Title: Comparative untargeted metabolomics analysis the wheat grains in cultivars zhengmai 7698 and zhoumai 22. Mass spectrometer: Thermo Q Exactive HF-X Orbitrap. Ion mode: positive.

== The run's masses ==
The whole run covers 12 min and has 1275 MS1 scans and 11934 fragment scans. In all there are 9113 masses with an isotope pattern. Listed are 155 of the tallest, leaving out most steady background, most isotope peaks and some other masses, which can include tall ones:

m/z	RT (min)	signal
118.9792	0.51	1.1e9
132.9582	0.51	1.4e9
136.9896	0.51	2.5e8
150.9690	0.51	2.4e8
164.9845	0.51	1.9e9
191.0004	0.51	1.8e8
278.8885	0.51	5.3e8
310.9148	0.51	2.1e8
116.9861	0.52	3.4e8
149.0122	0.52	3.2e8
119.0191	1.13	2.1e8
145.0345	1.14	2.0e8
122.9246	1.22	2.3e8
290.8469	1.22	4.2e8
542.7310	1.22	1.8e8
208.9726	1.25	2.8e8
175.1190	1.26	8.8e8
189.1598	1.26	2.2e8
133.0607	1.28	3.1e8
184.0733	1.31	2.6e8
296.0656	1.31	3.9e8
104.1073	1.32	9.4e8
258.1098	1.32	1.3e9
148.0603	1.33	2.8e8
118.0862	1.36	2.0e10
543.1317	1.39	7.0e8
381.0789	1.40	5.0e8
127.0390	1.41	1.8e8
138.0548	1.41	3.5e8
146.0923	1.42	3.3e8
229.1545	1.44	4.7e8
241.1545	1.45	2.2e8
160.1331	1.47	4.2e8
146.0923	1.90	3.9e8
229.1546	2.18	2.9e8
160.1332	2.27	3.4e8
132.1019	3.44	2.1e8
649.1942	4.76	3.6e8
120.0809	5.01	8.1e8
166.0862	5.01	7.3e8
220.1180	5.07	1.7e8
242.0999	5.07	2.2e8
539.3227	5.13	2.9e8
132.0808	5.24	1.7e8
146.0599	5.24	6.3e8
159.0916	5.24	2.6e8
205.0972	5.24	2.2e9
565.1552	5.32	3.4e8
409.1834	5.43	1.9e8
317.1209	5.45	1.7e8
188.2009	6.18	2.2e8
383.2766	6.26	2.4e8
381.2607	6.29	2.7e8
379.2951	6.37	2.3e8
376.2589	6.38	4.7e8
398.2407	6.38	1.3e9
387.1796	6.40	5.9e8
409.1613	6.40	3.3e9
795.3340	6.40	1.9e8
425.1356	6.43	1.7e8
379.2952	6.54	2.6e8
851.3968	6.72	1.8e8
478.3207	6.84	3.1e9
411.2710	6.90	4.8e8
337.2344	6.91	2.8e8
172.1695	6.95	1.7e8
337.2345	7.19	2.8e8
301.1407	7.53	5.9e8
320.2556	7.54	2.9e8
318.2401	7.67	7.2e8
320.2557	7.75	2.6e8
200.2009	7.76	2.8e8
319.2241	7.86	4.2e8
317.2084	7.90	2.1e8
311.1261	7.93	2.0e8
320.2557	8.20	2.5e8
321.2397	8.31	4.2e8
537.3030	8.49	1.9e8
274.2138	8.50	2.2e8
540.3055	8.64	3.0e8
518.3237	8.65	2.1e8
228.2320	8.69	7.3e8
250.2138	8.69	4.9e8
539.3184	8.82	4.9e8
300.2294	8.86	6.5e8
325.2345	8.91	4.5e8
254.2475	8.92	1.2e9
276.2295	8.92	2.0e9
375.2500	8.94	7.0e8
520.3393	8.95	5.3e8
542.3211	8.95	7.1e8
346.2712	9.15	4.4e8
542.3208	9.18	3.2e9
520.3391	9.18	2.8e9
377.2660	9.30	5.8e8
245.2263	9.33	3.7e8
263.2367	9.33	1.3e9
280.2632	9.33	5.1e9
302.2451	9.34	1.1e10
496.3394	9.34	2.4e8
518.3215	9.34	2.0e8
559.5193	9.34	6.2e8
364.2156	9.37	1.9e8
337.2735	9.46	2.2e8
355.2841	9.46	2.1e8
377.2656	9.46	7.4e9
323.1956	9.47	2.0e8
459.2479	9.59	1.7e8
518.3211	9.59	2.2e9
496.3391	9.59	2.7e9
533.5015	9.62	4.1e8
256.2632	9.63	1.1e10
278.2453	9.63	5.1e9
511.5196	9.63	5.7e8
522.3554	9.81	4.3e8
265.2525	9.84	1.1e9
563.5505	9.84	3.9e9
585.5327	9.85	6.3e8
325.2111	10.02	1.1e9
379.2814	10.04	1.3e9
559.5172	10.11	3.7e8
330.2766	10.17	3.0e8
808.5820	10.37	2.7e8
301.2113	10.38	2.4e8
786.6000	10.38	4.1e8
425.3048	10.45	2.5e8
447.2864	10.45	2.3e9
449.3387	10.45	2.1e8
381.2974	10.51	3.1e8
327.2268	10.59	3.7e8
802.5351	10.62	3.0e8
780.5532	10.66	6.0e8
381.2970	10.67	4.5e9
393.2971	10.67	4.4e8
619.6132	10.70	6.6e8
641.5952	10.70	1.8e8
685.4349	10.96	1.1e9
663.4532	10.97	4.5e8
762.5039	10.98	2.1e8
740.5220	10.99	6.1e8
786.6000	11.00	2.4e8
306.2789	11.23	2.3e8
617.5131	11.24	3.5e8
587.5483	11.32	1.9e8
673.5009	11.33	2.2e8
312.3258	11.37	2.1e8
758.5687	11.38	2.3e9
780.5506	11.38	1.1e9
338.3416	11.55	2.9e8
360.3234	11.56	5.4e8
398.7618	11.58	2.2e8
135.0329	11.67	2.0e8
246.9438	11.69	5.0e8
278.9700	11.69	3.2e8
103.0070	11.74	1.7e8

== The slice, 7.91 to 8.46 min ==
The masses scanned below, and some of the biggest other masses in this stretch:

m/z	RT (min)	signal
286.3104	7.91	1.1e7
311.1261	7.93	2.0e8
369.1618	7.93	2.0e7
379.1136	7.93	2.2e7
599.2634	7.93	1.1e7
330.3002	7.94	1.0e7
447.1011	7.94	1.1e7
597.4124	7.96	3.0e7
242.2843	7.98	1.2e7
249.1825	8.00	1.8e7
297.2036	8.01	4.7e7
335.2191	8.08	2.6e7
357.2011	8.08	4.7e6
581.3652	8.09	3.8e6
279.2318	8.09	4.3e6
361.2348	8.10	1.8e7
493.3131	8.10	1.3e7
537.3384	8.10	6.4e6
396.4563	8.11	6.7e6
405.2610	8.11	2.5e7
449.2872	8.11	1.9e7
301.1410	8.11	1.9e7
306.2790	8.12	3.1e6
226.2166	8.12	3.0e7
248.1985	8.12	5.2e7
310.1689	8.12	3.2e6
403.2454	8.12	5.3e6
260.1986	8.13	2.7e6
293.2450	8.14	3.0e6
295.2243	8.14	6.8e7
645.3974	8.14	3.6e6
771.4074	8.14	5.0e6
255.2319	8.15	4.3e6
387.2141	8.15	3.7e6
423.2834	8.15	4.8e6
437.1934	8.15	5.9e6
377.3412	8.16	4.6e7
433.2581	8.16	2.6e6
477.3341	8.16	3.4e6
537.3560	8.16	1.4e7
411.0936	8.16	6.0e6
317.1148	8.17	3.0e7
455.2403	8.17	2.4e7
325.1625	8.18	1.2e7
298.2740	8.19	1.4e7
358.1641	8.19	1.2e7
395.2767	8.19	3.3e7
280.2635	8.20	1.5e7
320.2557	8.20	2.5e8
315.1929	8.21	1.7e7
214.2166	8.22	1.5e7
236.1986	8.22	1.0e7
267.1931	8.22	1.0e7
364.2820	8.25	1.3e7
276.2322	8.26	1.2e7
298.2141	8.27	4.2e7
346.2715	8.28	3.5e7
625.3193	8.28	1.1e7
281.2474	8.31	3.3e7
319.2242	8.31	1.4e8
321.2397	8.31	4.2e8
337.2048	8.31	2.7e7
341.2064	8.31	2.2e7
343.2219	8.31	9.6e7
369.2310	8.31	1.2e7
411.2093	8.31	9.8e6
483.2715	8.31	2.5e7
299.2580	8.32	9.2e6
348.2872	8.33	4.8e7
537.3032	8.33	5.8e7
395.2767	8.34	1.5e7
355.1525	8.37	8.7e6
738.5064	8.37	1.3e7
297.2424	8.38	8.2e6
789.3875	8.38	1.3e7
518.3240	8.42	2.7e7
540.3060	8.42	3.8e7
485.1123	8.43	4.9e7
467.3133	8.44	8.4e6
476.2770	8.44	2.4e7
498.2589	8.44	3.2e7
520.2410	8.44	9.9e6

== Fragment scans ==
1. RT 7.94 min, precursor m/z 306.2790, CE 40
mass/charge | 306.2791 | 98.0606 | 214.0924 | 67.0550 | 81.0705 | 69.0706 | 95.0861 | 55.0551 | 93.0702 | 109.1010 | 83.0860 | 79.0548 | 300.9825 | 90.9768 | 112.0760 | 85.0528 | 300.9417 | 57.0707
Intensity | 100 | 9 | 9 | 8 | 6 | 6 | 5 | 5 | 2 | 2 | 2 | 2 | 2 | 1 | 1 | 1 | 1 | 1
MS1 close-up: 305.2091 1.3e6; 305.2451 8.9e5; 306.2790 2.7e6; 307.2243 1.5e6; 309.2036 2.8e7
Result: C20H36NO+; most likely C20H35NO as [M+H]+. No structure assigned.
Annotated peaks: 306.2791 C20H36NO+ precursor; 112.0760 C6H10NO+; 109.1010 C8H13+; 98.0606 C5H8NO+; 95.0861 C7H11+; 93.0702 C7H9+; 83.0860 C6H11+; 81.0705 C6H9+; 79.0548 C6H7+; 69.0706 C5H9+; 67.0550 C5H7+; 57.0707 C4H9+; 55.0551 C4H7+

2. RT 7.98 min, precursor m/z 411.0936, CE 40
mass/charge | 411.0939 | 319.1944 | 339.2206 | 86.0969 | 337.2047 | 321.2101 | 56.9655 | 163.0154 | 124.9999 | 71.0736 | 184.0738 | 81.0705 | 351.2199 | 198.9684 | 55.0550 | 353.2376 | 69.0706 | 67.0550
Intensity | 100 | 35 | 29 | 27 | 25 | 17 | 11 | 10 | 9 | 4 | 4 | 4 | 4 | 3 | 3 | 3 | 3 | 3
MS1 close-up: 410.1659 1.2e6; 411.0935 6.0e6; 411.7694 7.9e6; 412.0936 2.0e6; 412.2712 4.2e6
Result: Fragments with one fitting formula: 86.0969 C5H12N+, 81.0705 C6H9+, 69.0706 C5H9+, 67.0550 C5H7+, 55.0550 C4H7+. No formula scored well. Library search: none. The spectrum may be mixed.

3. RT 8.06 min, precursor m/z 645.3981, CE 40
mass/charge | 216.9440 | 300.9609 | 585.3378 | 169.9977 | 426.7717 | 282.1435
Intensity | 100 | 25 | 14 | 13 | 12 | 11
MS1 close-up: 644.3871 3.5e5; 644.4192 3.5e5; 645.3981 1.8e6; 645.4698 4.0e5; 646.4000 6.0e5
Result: Ion formula probably C35H58NaO9+. This scan alone may not settle the call.

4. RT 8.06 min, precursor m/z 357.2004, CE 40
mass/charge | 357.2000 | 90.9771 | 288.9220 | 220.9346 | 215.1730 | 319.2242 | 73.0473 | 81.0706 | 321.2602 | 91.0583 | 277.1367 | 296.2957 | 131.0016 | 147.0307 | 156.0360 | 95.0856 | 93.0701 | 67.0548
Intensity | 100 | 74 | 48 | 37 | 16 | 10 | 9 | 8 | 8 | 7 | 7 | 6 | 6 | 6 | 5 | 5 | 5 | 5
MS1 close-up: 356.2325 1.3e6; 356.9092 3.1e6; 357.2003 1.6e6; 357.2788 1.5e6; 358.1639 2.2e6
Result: Fragments with one fitting formula: 95.0856 C7H11+, 93.0701 C7H9+, 81.0706 C6H9+, 67.0548 C5H7+. No formula scored well. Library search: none. The spectrum may be mixed.

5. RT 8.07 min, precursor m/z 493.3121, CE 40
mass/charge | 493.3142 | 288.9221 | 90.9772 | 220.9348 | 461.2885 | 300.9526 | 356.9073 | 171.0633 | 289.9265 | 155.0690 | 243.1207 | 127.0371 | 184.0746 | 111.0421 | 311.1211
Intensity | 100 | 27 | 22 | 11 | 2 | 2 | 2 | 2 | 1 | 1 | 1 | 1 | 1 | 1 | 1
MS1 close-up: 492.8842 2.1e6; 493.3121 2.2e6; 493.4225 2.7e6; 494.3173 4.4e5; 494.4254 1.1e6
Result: Ion formula probably C26H46NaO7+. The spectrum may be mixed.

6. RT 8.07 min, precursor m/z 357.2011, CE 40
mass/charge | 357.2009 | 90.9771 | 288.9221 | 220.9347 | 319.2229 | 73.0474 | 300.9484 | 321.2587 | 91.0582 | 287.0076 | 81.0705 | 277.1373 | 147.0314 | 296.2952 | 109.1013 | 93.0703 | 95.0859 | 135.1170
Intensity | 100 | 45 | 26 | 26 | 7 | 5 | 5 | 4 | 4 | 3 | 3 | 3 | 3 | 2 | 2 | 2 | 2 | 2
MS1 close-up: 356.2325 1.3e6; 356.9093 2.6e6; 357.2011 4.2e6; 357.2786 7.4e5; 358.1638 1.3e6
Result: Fragments with one fitting formula: 109.1013 C8H13+, 81.0705 C6H9+. No formula scored well. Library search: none. The spectrum may be mixed.

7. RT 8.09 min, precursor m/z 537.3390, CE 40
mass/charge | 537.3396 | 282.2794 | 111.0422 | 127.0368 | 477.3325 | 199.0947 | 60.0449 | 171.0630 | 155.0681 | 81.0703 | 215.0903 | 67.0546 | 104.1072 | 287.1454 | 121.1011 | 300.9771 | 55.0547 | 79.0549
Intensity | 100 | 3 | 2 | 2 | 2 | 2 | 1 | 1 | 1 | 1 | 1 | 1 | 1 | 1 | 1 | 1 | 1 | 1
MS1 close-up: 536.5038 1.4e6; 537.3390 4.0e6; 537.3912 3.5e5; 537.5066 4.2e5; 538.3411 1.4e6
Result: Fragments with one fitting formula: 121.1011 C9H13+, 104.1072 C5H14NO+, 81.0703 C6H9+, 79.0549 C6H7+, 67.0546 C5H7+, 60.0449 C2H6NO+, 55.0547 C4H7+. Commonly read as 104.1072 (choline), though other structures fit. No formula scored well. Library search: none.

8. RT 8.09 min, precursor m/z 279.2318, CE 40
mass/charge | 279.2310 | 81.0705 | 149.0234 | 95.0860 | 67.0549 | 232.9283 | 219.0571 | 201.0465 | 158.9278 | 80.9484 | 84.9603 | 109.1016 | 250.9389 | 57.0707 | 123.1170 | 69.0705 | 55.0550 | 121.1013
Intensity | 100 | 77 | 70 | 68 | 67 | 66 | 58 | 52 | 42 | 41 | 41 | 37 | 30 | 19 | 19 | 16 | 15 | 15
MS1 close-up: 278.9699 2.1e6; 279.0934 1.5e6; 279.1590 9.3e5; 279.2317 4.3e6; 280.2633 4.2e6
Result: Fragments with one fitting formula: 123.1170 C9H15+, 121.1013 C9H13+, 109.1016 C8H13+, 95.0860 C7H11+, 81.0705 C6H9+, 69.0705 C5H9+, 67.0549 C5H7+, 55.0550 C4H7+. No formula scored well. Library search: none. The spectrum may be mixed.

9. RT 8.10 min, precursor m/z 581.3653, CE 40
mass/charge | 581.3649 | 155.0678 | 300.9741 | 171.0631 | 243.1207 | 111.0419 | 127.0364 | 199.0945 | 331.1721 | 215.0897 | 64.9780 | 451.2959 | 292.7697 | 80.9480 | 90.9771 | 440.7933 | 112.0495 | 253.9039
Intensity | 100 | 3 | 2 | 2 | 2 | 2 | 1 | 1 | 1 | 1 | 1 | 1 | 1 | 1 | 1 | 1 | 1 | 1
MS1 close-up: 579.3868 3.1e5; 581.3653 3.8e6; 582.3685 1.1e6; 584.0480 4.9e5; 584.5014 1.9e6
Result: Tentatively Anapoe-X-114, CC(C)(C)CC(C)(C)c1ccc(OCCOCCOCCOCCOCCOCCOCCOCCO)cc1 (C30H54O9, [M+Na]+). Class: Benzene and substituted derivatives.
Candidates for C30H54O9 [M+Na]+, with the chance of each: Anapoe-X-114, CC(C)(C)CC(C)(C)c1ccc(OCCOCCOCCOCCOCCOCCOCCOCCO)cc1: 0.58; CCCCCCCCc1ccc(OCCOCCOCCOCCOCCOCCOCCOCCO)cc1: 0.05; not listed: 0.37
Annotated peaks: 581.3649 C30H54NaO9+ precursor; 243.1207 C10H20NaO5+; 215.0897 C8H16NaO5+; 199.0945 C8H16NaO4+; 171.0631 C6H12NaO4+; 155.0678 C6H12NaO3+; 127.0364 C4H8NaO3+; 111.0419 C4H8NaO2+

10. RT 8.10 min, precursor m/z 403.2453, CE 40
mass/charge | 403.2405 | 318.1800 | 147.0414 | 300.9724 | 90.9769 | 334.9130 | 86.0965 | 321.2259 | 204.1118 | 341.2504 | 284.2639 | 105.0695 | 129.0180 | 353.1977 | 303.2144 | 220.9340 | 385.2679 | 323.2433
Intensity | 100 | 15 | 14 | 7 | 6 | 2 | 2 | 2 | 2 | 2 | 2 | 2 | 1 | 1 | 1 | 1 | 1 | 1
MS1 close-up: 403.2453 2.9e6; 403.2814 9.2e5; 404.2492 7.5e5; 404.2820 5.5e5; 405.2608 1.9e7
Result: Fragments with one fitting formula: 105.0695 C8H9+, 86.0965 C5H12N+. No formula scored well. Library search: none.

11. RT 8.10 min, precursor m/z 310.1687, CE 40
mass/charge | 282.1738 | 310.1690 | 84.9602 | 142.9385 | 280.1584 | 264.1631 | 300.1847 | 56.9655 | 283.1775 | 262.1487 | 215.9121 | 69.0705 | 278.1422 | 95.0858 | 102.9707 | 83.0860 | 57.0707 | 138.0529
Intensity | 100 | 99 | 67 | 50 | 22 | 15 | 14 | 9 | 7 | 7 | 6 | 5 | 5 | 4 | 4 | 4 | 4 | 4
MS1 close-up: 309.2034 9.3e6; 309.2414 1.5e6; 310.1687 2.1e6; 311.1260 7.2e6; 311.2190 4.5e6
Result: Neutral losses: CO to 282.1738. No formula scored well. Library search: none. The spectrum may be mixed.

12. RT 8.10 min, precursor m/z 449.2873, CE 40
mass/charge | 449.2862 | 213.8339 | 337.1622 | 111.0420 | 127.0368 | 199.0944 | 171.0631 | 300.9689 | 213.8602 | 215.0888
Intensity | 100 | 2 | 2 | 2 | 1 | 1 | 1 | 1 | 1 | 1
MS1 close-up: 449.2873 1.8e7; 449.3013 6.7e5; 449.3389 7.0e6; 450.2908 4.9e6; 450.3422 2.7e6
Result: Ion formula C24H42NaO6+; adduct and structure open.
Annotated peaks: 449.2862 C24H42NaO6+ precursor; 337.1622 C16H26NaO6+; 215.0888 C8H16NaO5+; 199.0944 C8H16NaO4+; 171.0631 C6H12NaO4+; 127.0368 C4H8NaO3+; 111.0420 C4H8NaO2+

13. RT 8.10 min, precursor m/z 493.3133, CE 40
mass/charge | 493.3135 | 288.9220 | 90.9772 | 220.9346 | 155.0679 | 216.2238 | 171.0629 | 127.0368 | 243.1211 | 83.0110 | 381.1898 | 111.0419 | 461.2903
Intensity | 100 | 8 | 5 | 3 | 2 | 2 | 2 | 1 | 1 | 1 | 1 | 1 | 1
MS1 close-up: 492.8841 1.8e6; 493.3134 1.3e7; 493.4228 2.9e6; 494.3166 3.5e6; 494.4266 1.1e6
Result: Ion formula probably C26H46NaO7+.

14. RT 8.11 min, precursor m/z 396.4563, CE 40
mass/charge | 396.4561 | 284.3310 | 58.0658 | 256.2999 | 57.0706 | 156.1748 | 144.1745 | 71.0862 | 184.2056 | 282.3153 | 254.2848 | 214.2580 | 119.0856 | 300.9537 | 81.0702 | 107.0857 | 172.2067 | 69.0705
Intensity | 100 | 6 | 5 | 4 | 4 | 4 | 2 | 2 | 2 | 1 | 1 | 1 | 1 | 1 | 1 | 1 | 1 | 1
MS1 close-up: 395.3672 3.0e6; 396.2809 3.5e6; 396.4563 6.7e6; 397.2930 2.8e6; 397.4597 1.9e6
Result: C27H58N+; most likely C27H58N as [M]+. No structure assigned. Class: Organonitrogen compounds.
Candidates for C27H58N [M]+, with the chance of each: decyl-methyl-dioctylazanium, CCCCCCCCCC[N+](C)(CCCCCCCC)CCCCCCCC: 0.44; not listed: 0.56
Annotated peaks: 396.4561 C27H58N+ precursor; 284.3310 C19H42N+; 282.3153 C19H40N+; 256.2999 C17H38N+; 254.2848 C17H36N+; 184.2056 C12H26N+; 172.2067 C11H26N+; 156.1748 C10H22N+; 144.1745 C9H22N+; 71.0862 C5H11+; 69.0705 C5H9+; 58.0658 C3H8N+; 57.0706 C4H9+

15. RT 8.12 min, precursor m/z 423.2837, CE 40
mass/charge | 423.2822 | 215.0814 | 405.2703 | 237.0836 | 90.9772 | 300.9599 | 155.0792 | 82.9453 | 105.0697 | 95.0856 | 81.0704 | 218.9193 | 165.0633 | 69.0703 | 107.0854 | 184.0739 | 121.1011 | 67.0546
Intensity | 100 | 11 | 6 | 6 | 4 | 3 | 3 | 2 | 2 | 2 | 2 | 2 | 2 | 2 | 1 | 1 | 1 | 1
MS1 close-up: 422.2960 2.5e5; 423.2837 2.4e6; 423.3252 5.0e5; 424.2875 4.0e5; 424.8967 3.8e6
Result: Fragments with one fitting formula: 121.1011 C9H13+, 107.0854 C8H11+, 105.0697 C8H9+, 95.0856 C7H11+, 81.0704 C6H9+, 69.0703 C5H9+, 67.0546 C5H7+. No formula scored well. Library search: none.

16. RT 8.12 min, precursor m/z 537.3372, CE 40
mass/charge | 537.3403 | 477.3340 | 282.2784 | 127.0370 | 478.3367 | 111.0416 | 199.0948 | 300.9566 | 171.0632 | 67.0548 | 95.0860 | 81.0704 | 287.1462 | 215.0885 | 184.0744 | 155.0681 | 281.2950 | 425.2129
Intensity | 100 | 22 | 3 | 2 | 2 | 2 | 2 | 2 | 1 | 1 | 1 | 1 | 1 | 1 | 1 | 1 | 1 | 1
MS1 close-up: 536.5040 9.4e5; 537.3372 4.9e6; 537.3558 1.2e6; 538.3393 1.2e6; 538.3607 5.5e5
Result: Ion formula probably C28H50NaO8+. This scan alone may not settle the call.

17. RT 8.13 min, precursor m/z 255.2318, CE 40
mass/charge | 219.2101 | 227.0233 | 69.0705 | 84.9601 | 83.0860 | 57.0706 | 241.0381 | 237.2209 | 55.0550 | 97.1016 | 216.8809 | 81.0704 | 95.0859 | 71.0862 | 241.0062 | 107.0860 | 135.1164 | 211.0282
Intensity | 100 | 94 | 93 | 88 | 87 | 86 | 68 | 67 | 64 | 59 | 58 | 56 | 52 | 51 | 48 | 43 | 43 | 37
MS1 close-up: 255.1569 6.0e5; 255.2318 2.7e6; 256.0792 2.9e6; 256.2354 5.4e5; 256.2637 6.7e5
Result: Ion formula C16H31O2+; adduct and structure open.
Annotated peaks: 135.1164 C10H15+; 107.0860 C8H11+; 97.1016 C7H13+; 95.0859 C7H11+; 83.0860 C6H11+; 81.0704 C6H9+; 71.0862 C5H11+; 69.0705 C5H9+; 57.0706 C4H9+; 55.0550 C4H7+

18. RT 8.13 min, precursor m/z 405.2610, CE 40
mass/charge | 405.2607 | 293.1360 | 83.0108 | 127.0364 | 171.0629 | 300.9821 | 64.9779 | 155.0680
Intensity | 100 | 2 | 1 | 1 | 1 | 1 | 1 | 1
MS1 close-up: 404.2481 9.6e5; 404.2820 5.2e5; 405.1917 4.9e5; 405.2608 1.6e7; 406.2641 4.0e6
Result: Tentatively Triton X-45(n=4), CC(C)(C)CC(C)(C)c1ccc(OCCOCCOCCOCCO)cc1 (C22H38O5, [M+Na]+).
Candidates for C22H38O5 [M+Na]+, with the chance of each: Triton X-45(n=4), CC(C)(C)CC(C)(C)c1ccc(OCCOCCOCCOCCO)cc1: 0.56; not listed: 0.44
Annotated peaks: 405.2607 C22H38NaO5+ precursor; 293.1360 C14H22NaO5+; 171.0629 C6H12NaO4+; 155.0680 C6H12NaO3+; 127.0364 C4H8NaO3+; 83.0108 C2H4NaO2+

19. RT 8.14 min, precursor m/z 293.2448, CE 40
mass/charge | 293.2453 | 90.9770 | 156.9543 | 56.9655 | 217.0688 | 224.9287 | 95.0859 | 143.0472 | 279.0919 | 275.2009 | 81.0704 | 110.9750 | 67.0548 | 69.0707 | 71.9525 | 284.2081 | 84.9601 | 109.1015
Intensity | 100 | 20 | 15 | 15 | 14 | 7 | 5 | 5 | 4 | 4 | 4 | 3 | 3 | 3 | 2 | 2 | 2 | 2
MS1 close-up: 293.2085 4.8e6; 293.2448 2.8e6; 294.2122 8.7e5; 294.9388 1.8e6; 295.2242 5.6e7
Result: Fragments with one fitting formula: 81.0704 C6H9+, 69.0707 C5H9+, 67.0548 C5H7+. No formula scored well. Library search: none. The spectrum may be mixed.

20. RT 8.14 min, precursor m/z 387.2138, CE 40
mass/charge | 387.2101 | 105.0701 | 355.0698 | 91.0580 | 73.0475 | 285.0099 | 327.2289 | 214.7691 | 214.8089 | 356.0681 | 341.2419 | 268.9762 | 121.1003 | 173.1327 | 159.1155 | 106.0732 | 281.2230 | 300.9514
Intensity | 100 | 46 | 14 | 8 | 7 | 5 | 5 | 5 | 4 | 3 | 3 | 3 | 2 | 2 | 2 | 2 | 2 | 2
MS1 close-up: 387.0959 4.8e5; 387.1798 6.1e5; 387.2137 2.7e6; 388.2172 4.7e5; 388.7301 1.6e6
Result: Likely metal adduct ion.

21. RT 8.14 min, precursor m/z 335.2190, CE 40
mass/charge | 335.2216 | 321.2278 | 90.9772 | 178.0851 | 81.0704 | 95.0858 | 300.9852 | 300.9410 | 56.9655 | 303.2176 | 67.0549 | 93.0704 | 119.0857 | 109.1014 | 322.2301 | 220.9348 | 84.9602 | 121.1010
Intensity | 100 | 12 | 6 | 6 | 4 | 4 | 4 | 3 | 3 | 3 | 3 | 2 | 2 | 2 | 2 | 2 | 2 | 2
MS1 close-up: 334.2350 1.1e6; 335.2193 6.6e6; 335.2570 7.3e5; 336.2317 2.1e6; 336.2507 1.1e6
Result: Fragments with one fitting formula: 121.1010 C9H13+, 119.0857 C9H11+, 109.1014 C8H13+, 95.0858 C7H11+, 93.0704 C7H9+, 81.0704 C6H9+, 67.0549 C5H7+. No formula scored well. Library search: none.

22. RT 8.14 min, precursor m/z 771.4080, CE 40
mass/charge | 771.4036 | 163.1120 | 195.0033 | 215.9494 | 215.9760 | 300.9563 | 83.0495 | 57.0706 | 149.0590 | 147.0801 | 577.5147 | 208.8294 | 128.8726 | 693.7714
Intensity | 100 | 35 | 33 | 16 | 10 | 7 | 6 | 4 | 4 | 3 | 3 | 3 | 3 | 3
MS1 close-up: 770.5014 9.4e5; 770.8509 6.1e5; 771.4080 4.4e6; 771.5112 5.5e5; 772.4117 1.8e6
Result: Fragments with one fitting formula: 163.1120 C11H15O+, 83.0495 C5H7O+, 57.0706 C4H9+. No formula scored well. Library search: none.

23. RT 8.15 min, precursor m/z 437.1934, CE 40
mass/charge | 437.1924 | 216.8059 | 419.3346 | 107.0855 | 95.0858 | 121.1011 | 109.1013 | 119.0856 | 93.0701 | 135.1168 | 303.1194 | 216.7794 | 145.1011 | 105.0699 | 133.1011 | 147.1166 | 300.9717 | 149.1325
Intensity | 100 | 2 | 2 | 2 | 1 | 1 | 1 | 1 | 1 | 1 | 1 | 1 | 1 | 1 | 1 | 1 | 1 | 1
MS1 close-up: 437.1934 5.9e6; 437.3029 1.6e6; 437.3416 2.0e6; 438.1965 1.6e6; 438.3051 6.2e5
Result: C24H30NaO6+; most likely C24H30O6 as [M+Na]+. No structure assigned.
Annotated peaks: 437.1924 C24H30NaO6+ precursor; 149.1325 C11H17+; 147.1166 C11H15+; 145.1011 C11H13+; 135.1168 C10H15+; 133.1011 C10H13+; 121.1011 C9H13+; 119.0856 C9H11+; 109.1013 C8H13+; 107.0855 C8H11+; 105.0699 C8H9+; 95.0858 C7H11+; 93.0701 C7H9+

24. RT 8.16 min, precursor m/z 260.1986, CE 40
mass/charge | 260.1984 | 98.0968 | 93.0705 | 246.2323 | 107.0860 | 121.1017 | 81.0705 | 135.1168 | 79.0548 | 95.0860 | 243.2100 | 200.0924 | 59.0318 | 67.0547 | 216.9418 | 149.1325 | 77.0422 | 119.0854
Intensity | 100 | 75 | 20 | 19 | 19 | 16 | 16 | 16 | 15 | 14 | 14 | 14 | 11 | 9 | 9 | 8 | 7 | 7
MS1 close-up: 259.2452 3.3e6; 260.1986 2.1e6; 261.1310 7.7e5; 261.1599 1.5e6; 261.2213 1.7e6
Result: Fragments with one fitting formula: 149.1325 C11H17+, 135.1168 C10H15+, 121.1017 C9H13+, 107.0860 C8H11+, 98.0968 C6H12N+, 95.0860 C7H11+, 93.0705 C7H9+, 81.0705 C6H9+, 79.0548 C6H7+, 67.0547 C5H7+. Ranked ion formulas (unconfirmed): C15H27NNaO+ 0.12. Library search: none.

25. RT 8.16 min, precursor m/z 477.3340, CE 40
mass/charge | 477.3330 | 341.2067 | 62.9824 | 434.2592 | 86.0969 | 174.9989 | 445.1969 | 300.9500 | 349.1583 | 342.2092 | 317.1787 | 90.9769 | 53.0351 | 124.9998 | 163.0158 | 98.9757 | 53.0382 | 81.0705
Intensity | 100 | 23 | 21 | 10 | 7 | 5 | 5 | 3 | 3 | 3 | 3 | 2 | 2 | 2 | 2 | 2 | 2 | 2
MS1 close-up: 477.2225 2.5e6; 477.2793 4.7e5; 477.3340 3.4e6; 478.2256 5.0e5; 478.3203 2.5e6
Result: Fragments with one fitting formula: 86.0969 C5H12N+, 81.0705 C6H9+, 53.0382 C4H5+. No formula scored well. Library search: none. The spectrum may be mixed.

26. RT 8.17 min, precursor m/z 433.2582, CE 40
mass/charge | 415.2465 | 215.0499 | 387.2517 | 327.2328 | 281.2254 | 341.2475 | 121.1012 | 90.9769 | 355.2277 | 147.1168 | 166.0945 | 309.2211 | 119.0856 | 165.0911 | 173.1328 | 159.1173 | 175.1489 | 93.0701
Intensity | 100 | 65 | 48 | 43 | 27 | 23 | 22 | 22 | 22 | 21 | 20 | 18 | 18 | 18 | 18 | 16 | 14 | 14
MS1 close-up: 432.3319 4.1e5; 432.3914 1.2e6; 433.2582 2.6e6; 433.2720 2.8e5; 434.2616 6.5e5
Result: Ion formula C25H37O6+; adduct and structure open.
Annotated peaks: 355.2277 C23H31O3+ (C2H6O3 lost); 341.2475 C23H33O2+ (C2H4O4 lost); 327.2328 C22H31O2+; 309.2211 C22H29O+; 175.1489 C13H19+; 173.1328 C13H17+; 165.0911 C10H13O2+; 159.1173 C12H15+; 147.1168 C11H15+; 121.1012 C9H13+; 119.0856 C9H11+; 93.0701 C7H9+

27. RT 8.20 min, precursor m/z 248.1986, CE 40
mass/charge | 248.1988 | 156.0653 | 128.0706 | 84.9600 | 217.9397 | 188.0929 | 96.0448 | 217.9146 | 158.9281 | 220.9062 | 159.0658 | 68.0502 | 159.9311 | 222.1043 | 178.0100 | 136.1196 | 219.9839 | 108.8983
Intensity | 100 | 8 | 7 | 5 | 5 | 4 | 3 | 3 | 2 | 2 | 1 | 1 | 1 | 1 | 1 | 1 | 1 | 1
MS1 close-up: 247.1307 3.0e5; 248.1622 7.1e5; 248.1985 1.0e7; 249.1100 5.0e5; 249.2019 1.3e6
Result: Ion formula C14H27NNaO+; adduct and structure open. This ion alone may not settle the call.

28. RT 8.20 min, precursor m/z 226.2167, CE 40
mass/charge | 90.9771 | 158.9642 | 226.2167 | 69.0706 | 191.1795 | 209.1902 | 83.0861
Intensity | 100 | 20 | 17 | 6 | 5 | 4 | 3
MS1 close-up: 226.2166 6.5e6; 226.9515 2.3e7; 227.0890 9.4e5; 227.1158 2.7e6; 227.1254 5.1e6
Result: Ion formula C14H28NO+; adduct and structure open. Some main peaks are unassigned, so the spectrum may be mixed. The spectrum may be mixed.

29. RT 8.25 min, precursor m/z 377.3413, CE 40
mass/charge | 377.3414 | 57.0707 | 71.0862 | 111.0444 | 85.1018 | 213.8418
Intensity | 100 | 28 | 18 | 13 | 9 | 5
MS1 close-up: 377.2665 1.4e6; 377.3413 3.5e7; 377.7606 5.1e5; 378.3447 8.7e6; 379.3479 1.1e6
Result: Ion formula C25H45O2+; adduct and structure open. Class: Phenols.
Annotated peaks: 377.3414 C25H45O2+ precursor; 111.0444 C6H7O2+; 85.1018 C6H13+; 71.0862 C5H11+; 57.0707 C4H9+

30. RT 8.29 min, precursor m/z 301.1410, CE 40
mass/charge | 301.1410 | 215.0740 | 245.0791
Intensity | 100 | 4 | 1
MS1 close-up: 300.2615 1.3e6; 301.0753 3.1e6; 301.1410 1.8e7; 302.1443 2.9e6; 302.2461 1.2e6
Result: Ion formula C16H22NaO4+; adduct and structure open. This scan alone may not settle the call.

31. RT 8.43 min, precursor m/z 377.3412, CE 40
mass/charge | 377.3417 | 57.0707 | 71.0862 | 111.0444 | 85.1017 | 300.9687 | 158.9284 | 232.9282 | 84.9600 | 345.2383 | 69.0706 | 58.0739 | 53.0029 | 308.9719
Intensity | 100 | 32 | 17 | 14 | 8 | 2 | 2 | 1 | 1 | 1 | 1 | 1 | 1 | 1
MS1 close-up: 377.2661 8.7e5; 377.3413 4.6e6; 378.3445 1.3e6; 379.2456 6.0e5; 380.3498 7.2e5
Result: Ion formula C25H45O2+; adduct and structure open. Class: Phenols.
Annotated peaks: 377.3417 C25H45O2+ precursor; 111.0444 C6H7O2+; 85.1017 C6H13+; 71.0862 C5H11+; 57.0707 C4H9+

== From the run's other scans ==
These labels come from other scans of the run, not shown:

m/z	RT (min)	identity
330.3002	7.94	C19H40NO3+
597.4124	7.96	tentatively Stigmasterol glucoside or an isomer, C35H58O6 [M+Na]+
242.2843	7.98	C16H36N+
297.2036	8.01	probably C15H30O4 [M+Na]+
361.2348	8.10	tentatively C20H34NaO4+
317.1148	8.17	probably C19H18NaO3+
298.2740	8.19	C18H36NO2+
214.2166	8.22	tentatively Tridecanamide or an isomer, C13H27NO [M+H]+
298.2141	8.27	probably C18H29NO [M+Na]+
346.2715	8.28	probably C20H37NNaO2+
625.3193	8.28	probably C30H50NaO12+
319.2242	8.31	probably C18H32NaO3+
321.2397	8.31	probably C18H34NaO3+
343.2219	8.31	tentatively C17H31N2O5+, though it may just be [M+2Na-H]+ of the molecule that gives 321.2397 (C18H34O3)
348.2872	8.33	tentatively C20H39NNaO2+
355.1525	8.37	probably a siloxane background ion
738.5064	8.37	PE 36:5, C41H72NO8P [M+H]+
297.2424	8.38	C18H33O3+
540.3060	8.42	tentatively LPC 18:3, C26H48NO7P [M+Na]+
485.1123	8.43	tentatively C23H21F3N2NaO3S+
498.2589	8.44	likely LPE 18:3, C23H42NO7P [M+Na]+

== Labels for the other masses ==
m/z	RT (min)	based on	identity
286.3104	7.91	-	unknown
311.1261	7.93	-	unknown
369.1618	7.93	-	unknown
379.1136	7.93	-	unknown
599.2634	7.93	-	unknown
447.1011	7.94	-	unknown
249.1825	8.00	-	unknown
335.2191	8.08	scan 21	unknown
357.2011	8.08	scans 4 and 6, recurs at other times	unknown (perhaps background, or a peak's tail)
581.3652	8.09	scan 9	tentatively Anapoe-X-114, C30H54O9 [M+Na]+, usually a lab contaminant
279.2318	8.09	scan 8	unknown
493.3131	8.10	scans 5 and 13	tentatively C26H46NaO7+ (the spectrum may be mixed)
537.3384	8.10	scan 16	tentatively C28H50NaO8+
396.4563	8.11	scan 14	probably C27H58N [M]+
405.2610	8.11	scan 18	tentatively Triton X-45(n=4), C22H38O5 [M+Na]+, usually a lab contaminant
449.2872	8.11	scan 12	C24H42NaO6+
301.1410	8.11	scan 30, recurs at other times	probably C16H22NaO4+ (perhaps background, or a peak's tail)
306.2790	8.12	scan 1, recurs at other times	probably C20H35NO [M+H]+ (perhaps background, or a peak's tail)
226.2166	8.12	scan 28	probably C14H28NO+ (the spectrum may be mixed)
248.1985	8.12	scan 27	probably C14H27NNaO+
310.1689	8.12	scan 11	unknown
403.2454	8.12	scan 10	unknown
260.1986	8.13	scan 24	unknown
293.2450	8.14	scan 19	unknown
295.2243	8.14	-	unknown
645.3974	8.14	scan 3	tentatively C35H58NaO9+
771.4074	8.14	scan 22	unknown
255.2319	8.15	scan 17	C16H31O2+
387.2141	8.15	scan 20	probably a metal adduct ion
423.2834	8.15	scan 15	unknown
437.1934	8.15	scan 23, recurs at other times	probably C24H30O6 [M+Na]+ (perhaps background, or a peak's tail)
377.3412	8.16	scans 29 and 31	C25H45O2+
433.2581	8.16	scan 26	C25H37O6+
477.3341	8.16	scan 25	unknown
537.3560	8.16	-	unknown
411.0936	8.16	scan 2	unknown
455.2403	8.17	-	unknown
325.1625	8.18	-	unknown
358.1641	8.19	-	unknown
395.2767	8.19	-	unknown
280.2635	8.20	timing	probably [M+H-H2O]+ of the molecule that gives 298.2740 (C18H35NO2)
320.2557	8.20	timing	probably [M+Na]+ of the molecule that gives 298.2740 (C18H35NO2)
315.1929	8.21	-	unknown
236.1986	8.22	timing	probably [M+Na]+ of the molecule that gives 214.2166 (tentatively Tridecanamide or an isomer)
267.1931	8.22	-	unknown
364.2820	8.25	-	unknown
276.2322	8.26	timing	probably [M+H]+ of the molecule that gives 298.2141 (C18H29NO)
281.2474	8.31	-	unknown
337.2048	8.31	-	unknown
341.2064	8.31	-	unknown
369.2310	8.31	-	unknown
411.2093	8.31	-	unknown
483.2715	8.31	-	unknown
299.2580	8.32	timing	probably [M+H]+ of the molecule that gives 321.2397 (C18H34O3)
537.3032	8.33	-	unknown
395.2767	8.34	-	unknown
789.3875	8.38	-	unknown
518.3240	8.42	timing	probably [M+H]+ of the molecule that gives 540.3060 (tentatively LPC 18:3)
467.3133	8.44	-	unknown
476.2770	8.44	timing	probably [M+H]+ of the molecule that gives 498.2589 (likely LPE 18:3)
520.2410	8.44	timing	probably [M+2Na-H]+ of the molecule that gives 498.2589 (likely LPE 18:3)

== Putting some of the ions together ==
- At 8.19 min, 3 masses probably come from one molecule, C18H35NO2: 298.2740 [M+H]+, 320.2557 [M+Na]+ and 280.2635 [M+H-H2O]+.
- At 8.22 min, 2 masses probably come from one molecule, tentatively Tridecanamide or an isomer (C13H27NO): 214.2166 [M+H]+ and 236.1986 [M+Na]+.
- At 8.27 min, 2 masses probably come from one molecule, C18H29NO: 298.2141 [M+Na]+ and 276.2322 [M+H]+.
- At 8.31 min, 2 masses probably come from one molecule, C18H34O3: 321.2397 [M+Na]+ and 299.2580 [M+H]+.
- At 8.42 min, 2 masses probably come from one molecule, tentatively LPC 18:3 (C26H48NO7P): 540.3060 [M+Na]+ and 518.3240 [M+H]+.
- At 8.44 min, 3 masses probably come from one molecule, likely LPE 18:3 (C23H42NO7P): 498.2589 [M+Na]+, 476.2770 [M+H]+ and 520.2410 [M+2Na-H]+.